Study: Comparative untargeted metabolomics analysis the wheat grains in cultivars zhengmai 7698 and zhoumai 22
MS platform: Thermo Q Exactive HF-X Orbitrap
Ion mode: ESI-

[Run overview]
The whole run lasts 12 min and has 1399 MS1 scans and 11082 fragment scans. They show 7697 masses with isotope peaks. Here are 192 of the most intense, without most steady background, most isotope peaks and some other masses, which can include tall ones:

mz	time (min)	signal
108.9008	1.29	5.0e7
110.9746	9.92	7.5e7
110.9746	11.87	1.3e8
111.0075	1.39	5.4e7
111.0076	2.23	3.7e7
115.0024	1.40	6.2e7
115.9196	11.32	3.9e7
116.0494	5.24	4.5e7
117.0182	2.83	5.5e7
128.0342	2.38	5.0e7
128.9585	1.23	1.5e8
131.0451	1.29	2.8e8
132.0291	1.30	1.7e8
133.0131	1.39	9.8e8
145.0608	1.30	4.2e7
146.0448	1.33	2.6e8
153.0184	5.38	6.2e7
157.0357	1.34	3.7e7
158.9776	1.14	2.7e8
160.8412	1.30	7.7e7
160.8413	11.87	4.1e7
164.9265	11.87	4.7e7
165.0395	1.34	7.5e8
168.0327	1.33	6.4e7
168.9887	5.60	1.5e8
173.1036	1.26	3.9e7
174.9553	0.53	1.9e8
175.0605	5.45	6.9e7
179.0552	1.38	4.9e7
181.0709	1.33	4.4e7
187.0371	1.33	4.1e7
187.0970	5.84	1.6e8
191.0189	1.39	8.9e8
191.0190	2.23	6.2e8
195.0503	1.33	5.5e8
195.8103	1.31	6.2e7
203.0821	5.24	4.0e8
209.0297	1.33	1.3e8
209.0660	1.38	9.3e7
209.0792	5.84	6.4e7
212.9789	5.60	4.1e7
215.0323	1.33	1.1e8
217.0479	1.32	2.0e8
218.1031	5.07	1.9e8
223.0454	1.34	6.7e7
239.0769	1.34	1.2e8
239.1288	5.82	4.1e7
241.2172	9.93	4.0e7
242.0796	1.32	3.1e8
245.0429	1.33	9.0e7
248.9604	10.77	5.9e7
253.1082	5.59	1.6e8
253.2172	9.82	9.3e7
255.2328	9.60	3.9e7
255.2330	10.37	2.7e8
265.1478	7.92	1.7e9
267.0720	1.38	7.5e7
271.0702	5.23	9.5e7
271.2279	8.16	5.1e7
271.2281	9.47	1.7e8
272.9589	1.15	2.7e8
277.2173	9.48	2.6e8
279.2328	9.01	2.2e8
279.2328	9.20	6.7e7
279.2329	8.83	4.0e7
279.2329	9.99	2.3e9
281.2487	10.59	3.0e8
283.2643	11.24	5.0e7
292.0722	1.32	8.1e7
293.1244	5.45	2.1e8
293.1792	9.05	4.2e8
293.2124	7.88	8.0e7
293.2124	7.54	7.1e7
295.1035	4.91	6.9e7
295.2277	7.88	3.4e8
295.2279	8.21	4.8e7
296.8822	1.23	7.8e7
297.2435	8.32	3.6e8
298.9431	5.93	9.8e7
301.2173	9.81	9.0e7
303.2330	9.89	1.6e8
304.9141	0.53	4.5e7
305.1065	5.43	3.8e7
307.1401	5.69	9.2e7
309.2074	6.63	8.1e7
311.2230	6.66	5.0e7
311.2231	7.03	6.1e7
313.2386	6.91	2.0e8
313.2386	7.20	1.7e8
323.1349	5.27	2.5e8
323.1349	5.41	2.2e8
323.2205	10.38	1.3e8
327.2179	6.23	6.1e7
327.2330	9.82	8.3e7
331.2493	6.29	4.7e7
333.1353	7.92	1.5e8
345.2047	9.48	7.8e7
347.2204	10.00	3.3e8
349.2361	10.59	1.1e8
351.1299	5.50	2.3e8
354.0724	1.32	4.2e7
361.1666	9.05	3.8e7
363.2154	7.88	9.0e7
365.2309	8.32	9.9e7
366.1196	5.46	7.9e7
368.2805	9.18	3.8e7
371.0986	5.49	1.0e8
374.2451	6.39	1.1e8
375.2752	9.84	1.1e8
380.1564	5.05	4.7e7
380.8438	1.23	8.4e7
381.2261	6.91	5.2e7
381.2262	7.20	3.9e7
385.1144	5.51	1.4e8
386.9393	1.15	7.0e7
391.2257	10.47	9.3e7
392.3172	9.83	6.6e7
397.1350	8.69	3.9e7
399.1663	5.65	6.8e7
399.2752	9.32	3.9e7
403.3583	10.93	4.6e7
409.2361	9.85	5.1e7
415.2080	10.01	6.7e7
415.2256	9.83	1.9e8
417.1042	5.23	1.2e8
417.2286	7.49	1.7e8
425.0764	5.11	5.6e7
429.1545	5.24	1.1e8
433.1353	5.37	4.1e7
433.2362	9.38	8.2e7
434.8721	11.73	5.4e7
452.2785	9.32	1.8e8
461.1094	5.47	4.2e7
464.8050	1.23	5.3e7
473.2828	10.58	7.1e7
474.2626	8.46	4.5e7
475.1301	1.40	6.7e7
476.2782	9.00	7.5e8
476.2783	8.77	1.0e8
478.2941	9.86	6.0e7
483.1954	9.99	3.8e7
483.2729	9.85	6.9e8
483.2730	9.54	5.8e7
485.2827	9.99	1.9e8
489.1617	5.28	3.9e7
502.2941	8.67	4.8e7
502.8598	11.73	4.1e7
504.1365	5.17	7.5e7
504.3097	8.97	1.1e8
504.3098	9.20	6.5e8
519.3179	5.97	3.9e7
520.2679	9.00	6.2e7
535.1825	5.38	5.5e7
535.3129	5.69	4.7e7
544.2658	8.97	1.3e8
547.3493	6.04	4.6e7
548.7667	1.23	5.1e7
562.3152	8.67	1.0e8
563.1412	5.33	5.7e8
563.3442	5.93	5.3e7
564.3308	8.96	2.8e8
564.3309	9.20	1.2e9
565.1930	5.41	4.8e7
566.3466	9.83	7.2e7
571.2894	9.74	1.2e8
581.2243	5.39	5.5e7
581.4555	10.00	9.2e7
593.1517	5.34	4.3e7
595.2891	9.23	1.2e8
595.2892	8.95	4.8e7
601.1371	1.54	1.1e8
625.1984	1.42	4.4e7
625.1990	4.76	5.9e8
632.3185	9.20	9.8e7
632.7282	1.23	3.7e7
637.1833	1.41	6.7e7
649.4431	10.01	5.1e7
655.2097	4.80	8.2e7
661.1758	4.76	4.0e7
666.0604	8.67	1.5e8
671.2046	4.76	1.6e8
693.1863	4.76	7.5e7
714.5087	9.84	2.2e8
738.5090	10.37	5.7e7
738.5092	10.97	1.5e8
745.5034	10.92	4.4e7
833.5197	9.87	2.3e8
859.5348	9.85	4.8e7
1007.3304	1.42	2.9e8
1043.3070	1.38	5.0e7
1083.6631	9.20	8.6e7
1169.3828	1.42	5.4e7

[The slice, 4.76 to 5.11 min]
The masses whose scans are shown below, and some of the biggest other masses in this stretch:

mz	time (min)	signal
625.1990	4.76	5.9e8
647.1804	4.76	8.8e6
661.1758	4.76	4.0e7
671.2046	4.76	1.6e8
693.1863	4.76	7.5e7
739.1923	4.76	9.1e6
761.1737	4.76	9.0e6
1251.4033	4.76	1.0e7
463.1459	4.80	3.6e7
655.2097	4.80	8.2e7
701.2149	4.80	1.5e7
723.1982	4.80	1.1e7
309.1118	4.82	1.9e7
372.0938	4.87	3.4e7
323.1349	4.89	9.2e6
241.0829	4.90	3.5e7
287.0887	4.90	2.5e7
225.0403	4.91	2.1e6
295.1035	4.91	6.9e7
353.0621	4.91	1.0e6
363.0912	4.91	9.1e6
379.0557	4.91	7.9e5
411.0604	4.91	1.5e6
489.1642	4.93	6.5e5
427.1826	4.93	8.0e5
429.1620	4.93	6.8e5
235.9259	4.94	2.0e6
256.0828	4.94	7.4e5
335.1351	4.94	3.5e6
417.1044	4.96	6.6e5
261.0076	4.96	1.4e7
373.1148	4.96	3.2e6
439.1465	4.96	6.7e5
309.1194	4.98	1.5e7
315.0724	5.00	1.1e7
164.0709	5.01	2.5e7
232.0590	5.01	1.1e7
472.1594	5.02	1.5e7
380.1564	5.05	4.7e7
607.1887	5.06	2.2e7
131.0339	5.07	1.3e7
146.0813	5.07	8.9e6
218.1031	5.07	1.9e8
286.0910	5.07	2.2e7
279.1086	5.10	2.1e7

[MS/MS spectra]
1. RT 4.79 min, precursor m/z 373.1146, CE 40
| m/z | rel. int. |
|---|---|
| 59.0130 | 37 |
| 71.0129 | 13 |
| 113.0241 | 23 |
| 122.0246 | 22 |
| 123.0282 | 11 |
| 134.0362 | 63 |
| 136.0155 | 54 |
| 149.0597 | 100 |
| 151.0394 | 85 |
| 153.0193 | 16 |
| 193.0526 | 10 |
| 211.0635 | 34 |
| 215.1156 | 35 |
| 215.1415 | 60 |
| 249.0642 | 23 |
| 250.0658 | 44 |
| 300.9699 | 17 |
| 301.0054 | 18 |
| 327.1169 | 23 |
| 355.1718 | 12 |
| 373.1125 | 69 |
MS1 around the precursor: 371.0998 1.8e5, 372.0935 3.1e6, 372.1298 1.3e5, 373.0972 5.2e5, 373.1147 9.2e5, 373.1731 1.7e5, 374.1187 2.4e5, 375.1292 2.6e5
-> Ion formula C16H21O10-; adduct and structure open.
Annotated peaks: 373.1125 = precursor; 153.0193 = C7H5O4-; 151.0394 = C8H7O3-; 149.0597 = C9H9O2-; 136.0155 = C7H4O3-•; 134.0362 = C8H6O2-•; 123.0282 = C3H7O5-; 113.0241 = C5H5O3-; 71.0129 = C3H3O2-; 59.0130 = C2H3O2-

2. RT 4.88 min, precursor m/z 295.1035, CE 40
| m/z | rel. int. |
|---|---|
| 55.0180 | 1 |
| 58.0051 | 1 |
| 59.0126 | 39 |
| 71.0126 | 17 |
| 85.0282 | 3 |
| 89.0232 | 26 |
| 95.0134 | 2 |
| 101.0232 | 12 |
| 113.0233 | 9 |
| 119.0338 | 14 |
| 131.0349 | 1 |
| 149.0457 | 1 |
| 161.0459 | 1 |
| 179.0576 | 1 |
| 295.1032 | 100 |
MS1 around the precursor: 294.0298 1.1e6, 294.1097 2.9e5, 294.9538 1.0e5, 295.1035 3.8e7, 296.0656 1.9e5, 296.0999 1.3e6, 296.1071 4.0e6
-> Likely formula C11H20O9 ([M-H]-, ion C11H19O9-).
Annotated peaks: 295.1032 = precursor; 119.0338 = C4H7O4- loss of C7H12O5; 113.0233 = C5H5O3- loss of C6H14O6; 101.0232 = C4H5O3- loss of C7H14O6; 95.0134 = C5H3O2-; 89.0232 = C3H5O3-; 85.0282 = C4H5O2-; 71.0126 = C3H3O2-; 59.0126 = C2H3O2-

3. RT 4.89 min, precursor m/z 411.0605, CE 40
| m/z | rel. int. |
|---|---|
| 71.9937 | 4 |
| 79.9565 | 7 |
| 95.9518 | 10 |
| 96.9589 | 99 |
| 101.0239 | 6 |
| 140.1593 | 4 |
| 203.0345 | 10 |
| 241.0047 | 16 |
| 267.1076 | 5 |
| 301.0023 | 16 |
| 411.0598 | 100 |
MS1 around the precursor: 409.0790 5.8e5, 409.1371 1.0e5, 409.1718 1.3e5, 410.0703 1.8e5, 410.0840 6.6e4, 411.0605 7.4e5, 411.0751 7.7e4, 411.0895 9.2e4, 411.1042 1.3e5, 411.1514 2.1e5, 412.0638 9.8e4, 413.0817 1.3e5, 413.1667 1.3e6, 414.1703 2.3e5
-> Ion formula probably C14H19O12S-.
Annotated peaks: 411.0598 = precursor; 203.0345 = C11H7O4-; 101.0239 = C4H5O3-; 96.9589 = HO4S-

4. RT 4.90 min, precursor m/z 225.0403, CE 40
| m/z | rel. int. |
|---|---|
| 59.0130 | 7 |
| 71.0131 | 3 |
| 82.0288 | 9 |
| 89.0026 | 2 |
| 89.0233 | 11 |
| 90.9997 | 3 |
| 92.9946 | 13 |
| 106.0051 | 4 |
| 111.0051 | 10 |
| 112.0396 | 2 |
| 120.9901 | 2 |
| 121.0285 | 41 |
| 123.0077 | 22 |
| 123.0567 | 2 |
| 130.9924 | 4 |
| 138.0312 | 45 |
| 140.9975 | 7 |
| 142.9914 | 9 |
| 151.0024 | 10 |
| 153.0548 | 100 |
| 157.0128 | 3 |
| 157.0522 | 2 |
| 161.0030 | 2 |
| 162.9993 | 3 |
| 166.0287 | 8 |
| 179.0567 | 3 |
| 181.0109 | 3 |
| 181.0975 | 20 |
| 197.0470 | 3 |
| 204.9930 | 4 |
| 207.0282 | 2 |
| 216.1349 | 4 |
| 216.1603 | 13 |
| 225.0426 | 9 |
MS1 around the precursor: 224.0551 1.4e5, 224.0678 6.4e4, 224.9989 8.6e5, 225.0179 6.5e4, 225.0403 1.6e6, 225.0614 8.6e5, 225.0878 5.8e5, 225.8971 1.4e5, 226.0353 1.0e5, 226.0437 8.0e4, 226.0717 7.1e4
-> Ion formula C10H9O6-; adduct and structure open.
Annotated peaks: 153.0548 = C8H9O3- loss of C2O3; 138.0312 = C7H6O3-•; 121.0285 = C7H5O2- loss of C3H4O4; 89.0233 = C3H5O3- loss of C7H4O3; 59.0130 = C2H3O2- loss of C8H6O4

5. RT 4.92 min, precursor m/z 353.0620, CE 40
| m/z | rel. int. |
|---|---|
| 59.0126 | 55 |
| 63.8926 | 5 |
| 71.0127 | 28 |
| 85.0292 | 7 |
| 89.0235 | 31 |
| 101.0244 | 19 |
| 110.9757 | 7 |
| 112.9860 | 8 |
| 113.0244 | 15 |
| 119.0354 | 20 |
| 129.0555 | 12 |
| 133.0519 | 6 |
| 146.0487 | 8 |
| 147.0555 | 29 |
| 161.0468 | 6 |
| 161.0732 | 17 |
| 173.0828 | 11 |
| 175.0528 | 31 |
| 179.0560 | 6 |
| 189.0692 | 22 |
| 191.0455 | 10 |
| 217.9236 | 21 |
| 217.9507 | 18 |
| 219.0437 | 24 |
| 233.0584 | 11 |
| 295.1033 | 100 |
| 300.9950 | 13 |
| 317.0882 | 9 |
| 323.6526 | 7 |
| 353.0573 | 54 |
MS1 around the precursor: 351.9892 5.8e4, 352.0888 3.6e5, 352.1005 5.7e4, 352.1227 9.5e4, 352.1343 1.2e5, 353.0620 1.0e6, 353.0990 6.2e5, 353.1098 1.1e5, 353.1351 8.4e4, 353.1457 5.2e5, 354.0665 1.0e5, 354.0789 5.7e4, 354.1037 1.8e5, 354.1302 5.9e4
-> Unknown. The spectrum may be mixed.

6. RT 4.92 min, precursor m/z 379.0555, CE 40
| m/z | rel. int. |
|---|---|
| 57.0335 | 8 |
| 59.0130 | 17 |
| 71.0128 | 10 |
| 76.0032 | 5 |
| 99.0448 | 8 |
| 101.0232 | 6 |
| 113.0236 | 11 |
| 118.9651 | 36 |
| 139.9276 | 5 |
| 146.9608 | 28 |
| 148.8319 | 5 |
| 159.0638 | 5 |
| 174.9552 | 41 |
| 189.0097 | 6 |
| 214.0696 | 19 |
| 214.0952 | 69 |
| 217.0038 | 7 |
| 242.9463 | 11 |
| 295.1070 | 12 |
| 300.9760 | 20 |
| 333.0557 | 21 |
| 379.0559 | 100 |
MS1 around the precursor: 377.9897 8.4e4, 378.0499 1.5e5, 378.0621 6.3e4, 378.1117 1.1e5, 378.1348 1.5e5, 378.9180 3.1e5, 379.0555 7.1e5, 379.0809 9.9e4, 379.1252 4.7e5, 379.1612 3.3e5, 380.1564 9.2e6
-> Unassigned. The spectrum may be mixed.

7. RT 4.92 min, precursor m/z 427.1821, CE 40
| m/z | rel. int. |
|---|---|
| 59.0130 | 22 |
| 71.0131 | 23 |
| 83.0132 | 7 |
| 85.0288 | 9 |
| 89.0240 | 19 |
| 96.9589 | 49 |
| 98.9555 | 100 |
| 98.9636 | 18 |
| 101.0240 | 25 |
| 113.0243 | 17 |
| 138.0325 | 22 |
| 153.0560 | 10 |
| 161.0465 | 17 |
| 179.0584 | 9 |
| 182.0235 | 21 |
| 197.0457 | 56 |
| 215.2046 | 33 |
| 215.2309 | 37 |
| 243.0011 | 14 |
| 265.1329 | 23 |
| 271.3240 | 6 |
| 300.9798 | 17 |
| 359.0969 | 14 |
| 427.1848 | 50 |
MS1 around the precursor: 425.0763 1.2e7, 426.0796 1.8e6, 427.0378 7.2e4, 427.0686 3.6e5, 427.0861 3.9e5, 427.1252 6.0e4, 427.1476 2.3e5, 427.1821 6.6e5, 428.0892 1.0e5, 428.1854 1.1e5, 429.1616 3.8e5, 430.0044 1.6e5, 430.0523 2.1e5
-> Ion formula probably C17H31O12-. The spectrum may be mixed.

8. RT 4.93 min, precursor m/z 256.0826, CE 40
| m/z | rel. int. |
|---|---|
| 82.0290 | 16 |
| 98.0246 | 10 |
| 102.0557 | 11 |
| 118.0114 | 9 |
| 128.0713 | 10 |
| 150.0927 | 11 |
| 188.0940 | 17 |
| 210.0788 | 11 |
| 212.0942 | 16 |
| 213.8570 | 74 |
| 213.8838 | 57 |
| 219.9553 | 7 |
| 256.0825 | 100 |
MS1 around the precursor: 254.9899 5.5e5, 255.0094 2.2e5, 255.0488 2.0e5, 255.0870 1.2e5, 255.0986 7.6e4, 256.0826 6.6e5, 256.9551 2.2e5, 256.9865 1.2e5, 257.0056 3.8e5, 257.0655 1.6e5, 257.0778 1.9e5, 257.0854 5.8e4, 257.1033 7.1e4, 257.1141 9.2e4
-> Ion formula probably C11H14NO6-. Another ion of the same compound would help confirm this.

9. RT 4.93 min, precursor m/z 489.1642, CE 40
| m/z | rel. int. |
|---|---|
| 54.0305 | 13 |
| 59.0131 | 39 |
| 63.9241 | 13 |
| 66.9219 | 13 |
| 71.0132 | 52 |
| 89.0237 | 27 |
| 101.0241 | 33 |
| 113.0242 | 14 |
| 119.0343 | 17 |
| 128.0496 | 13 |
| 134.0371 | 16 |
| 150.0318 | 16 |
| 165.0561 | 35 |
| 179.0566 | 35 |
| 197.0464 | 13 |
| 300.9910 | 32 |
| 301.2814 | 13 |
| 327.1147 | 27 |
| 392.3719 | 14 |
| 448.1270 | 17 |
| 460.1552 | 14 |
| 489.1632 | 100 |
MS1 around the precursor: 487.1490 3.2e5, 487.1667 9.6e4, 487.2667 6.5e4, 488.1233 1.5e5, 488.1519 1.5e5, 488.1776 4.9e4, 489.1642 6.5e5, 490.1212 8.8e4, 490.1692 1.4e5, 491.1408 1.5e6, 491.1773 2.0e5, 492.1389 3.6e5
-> Not annotated.

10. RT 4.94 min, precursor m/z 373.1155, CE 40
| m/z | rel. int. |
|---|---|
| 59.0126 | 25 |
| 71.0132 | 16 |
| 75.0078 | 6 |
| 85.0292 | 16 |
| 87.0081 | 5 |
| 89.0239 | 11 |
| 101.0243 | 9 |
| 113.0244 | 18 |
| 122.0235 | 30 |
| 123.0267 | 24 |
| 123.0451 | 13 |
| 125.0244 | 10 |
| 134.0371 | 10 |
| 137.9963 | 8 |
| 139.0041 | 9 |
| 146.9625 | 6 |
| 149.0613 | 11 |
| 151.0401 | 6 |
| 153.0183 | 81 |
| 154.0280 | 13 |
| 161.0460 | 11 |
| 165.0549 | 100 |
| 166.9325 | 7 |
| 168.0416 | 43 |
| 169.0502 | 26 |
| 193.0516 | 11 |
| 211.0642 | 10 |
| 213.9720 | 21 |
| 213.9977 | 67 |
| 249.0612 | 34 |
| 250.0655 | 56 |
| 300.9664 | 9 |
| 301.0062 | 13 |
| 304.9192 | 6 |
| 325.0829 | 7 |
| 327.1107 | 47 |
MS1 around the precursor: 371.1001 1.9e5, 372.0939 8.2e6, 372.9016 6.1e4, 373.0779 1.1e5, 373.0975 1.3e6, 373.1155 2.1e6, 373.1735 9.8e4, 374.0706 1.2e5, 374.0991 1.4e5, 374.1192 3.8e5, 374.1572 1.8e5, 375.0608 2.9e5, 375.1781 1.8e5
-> Ion formula probably C16H21O10-.
Annotated peaks: 169.0502 = C8H9O4-; 168.0416 = C8H8O4-•; 165.0549 = C9H9O3-; 153.0183 = C7H5O4-; 151.0401 = C8H7O3-; 134.0371 = C8H6O2-•; 125.0244 = C6H5O3-; 123.0451 = C7H7O2-; 113.0244 = C5H5O3-; 101.0243 = C4H5O3-; 89.0239 = C3H5O3-; 87.0081 = C3H3O3-; 85.0292 = C4H5O2-; 75.0078 = C2H3O3-; 71.0132 = C3H3O2-; 59.0126 = C2H3O2-

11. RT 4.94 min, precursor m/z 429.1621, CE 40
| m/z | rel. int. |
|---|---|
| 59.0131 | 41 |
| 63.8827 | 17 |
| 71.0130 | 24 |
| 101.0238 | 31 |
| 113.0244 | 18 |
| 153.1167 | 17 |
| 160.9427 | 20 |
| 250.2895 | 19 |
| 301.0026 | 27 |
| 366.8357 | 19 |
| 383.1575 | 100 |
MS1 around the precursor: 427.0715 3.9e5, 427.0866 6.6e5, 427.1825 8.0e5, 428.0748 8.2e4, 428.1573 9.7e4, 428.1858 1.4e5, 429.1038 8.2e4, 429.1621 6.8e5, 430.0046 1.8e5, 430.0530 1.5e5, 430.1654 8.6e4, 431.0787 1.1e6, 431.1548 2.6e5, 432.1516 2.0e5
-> Ion formula probably C16H29O13-.

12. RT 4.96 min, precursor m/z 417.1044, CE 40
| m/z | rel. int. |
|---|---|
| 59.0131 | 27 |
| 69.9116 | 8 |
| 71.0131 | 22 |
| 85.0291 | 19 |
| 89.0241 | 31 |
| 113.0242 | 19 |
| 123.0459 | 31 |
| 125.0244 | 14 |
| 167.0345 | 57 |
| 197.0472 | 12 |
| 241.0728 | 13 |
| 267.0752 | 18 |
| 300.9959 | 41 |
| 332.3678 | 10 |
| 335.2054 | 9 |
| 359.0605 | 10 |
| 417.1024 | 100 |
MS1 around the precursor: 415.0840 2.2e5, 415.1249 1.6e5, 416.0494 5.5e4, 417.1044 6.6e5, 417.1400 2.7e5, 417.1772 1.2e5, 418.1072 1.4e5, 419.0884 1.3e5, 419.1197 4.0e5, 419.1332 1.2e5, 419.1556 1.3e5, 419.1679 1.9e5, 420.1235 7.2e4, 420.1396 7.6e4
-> Ion formula C17H21O12-; adduct and structure open. A better scan would help confirm this.
Annotated peaks: 417.1024 = precursor; 359.0605 = C14H15O11- loss of C3H6O; 167.0345 = C8H7O4-; 125.0244 = C6H5O3-; 113.0242 = C5H5O3-; 89.0241 = C3H5O3-; 85.0291 = C4H5O2-; 71.0131 = C3H3O2-; 59.0131 = C2H3O2-

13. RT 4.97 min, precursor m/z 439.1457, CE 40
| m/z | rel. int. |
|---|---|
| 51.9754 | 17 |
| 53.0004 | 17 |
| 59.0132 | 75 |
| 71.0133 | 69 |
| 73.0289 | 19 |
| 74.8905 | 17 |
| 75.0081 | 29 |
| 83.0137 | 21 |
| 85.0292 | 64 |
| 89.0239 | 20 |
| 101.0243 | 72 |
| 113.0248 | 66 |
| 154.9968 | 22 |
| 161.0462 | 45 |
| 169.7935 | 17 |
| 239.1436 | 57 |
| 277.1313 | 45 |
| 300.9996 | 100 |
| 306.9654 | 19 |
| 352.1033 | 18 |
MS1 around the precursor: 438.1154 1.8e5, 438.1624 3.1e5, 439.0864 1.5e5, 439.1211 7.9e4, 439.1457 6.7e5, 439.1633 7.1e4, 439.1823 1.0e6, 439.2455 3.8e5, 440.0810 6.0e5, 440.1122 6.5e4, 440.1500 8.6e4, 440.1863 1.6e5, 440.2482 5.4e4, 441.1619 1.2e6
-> Ion formula probably C17H27O13-. A better scan would help confirm this. The spectrum may be mixed.

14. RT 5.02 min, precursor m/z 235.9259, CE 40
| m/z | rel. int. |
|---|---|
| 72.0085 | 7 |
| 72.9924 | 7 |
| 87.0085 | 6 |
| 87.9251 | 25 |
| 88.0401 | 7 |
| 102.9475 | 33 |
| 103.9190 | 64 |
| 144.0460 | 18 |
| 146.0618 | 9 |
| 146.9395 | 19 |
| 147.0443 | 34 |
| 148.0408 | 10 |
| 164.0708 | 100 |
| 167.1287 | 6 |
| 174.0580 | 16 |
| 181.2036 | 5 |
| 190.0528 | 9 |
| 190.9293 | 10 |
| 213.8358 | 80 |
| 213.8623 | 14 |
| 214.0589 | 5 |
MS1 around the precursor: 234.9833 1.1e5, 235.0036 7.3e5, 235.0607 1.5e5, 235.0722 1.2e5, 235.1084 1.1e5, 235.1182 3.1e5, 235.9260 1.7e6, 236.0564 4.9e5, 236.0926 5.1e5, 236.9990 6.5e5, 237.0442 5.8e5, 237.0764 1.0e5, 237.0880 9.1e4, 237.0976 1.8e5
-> Likely inorganic or metal-containing ion. A better scan would help confirm this.

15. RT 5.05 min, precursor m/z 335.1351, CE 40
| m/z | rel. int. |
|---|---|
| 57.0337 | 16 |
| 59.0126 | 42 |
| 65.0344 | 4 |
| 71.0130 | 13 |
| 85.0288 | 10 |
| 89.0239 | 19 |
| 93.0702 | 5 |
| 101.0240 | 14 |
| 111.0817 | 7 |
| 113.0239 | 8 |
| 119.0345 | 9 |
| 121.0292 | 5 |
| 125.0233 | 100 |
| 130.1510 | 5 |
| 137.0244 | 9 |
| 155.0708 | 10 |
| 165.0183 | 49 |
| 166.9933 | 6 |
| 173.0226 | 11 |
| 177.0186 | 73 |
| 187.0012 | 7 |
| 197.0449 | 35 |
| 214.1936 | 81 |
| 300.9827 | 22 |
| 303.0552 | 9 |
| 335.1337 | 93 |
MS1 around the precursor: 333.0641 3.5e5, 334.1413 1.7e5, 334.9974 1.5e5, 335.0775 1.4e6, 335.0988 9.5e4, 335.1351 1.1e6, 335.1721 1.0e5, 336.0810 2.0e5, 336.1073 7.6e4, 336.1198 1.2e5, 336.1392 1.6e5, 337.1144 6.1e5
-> Ion formula probably C14H23O9-. The spectrum may be mixed.
Annotated peaks: 335.1337 = precursor; 177.0186 = C9H5O4-; 165.0183 = C8H5O4-; 155.0708 = C8H11O3- loss of C6H12O6; 137.0244 = C7H5O3-; 125.0233 = C6H5O3-; 121.0292 = C7H5O2-; 119.0345 = C4H7O4-; 113.0239 = C5H5O3-; 111.0817 = C7H11O-; 101.0240 = C4H5O3-; 93.0702 = C7H9-; 89.0239 = C3H5O3-; 85.0288 = C4H5O2-; 71.0130 = C3H3O2-; 59.0126 = C2H3O2-; 57.0337 = C3H5O-

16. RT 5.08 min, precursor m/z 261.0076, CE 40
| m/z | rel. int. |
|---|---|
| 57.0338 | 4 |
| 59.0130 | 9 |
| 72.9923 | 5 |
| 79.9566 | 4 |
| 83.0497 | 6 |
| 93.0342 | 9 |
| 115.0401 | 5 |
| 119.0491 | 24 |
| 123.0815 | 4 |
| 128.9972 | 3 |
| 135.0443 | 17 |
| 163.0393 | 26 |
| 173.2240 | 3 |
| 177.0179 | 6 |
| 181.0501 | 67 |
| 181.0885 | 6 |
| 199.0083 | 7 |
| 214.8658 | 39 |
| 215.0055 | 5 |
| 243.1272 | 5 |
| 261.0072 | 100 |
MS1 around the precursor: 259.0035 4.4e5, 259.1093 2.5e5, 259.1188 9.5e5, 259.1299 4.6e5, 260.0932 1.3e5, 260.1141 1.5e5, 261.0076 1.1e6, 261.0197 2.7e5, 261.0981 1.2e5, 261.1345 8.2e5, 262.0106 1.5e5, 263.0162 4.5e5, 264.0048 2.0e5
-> Ion formula C9H9O7S-; adduct and structure open.
Annotated peaks: 261.0072 = precursor; 181.0501 = C9H9O4- loss of SO3; 177.0179 = C9H5O4-; 163.0393 = C9H7O3- loss of H2O4S; 135.0443 = C8H7O2- loss of CH2O5S; 119.0491 = C8H7O- loss of CH2O6S; 115.0401 = C5H7O3- loss of C4H2O4S; 93.0342 = C6H5O- loss of C3H4O6S; 83.0497 = C5H7O- loss of C4H2O6S; 72.9923 = C2HO3- loss of C7H8O4S; 59.0130 = C2H3O2-; 57.0338 = C3H5O-

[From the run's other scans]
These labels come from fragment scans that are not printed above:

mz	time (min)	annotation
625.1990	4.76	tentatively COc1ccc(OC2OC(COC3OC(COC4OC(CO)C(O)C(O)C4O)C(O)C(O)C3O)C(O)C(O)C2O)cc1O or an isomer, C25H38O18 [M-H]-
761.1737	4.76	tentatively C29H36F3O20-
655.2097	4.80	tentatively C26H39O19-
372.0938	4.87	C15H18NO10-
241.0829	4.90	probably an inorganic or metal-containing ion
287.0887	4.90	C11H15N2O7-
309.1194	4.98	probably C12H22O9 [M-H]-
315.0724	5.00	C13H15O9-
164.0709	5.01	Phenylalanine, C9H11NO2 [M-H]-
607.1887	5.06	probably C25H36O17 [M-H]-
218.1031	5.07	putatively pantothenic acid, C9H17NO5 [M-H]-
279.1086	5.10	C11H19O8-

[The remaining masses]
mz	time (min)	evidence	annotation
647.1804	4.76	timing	probably [M+Na-2H]- of the molecule that gives 625.1990 (C25H38O18)
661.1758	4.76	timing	probably [M+Cl]- of the molecule that gives 625.1990 (C25H38O18)
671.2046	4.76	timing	probably [M+HCOO]- of the molecule that gives 625.1990 (C25H38O18)
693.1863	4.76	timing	probably [M-H+HCOONa]- of the molecule that gives 625.1990 (C25H38O18)
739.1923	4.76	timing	probably [M+CF3COO]- of the molecule that gives 625.1990 (C25H38O18)
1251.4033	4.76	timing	probably [2M-H]- of the molecule that gives 625.1990 (C25H38O18)
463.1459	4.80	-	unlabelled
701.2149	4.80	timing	probably [M+HCOO]- of the molecule that gives 655.2097 (tentatively C26H40O19)
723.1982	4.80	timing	probably [M-H+HCOONa]- of the molecule that gives 655.2097 (tentatively C26H40O19)
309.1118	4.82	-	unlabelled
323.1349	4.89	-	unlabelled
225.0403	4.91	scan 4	C10H9O6-
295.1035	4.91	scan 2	probably C11H20O9 [M-H]-
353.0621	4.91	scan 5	unlabelled
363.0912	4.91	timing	probably [M-H+HCOONa]- of the molecule that gives 295.1035 (C11H20O9)
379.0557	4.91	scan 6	unlabelled
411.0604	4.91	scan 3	tentatively C14H19O12S-
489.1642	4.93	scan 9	unlabelled
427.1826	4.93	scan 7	tentatively C17H31O12- (the spectrum may be mixed)
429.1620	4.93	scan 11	tentatively C16H29O13-
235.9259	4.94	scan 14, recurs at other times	probably an inorganic or metal-containing ion (perhaps background, or a peak's tail)
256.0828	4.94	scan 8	tentatively C11H14NO6-
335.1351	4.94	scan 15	tentatively C14H23O9- (the spectrum may be mixed)
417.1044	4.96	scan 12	probably C17H21O12-
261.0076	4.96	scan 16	C9H9O7S-
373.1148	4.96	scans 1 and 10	C16H21O10-
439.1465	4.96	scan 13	tentatively C17H27O13- (the spectrum may be mixed)
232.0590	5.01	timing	probably [M-H+HCOONa]- of the molecule that gives 164.0709 (Phenylalanine)
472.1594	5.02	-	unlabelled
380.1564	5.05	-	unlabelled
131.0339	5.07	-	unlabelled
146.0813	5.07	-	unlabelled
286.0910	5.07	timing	probably [M-H+HCOONa]- of the molecule that gives 218.1031 (putatively pantothenic acid)

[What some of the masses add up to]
- At 4.76 min, 7 masses probably come from one molecule, tentatively COc1ccc(OC2OC(COC3OC(COC4OC(CO)C(O)C(O)C4O)C(O)C(O)C3O)C(O)C(O)C2O)cc1O or an isomer (C25H38O18): 625.1990 [M-H]-, 671.2046 [M+HCOO]-, 661.1758 [M+Cl]-, 647.1804 [M+Na-2H]-, 693.1863 [M-H+HCOONa]-, 739.1923 [M+CF3COO]- and 1251.4033 [2M-H]-.
- At 4.80 min, 3 masses probably come from one molecule, C26H40O19: 655.2097 [M-H]-, 701.2149 [M+HCOO]- and 723.1982 [M-H+HCOONa]-.
- At 4.91 min, 2 masses probably come from one molecule, C11H20O9: 295.1035 [M-H]- and 363.0912 [M-H+HCOONa]-.
- At 5.01 min, 2 masses probably come from one molecule, Phenylalanine (C9H11NO2): 164.0709 [M-H]- and 232.0590 [M-H+HCOONa]-.
- At 5.07 min, 2 masses probably come from one molecule, putatively pantothenic acid (C9H17NO5): 218.1031 [M-H]- and 286.0910 [M-H+HCOONa]-.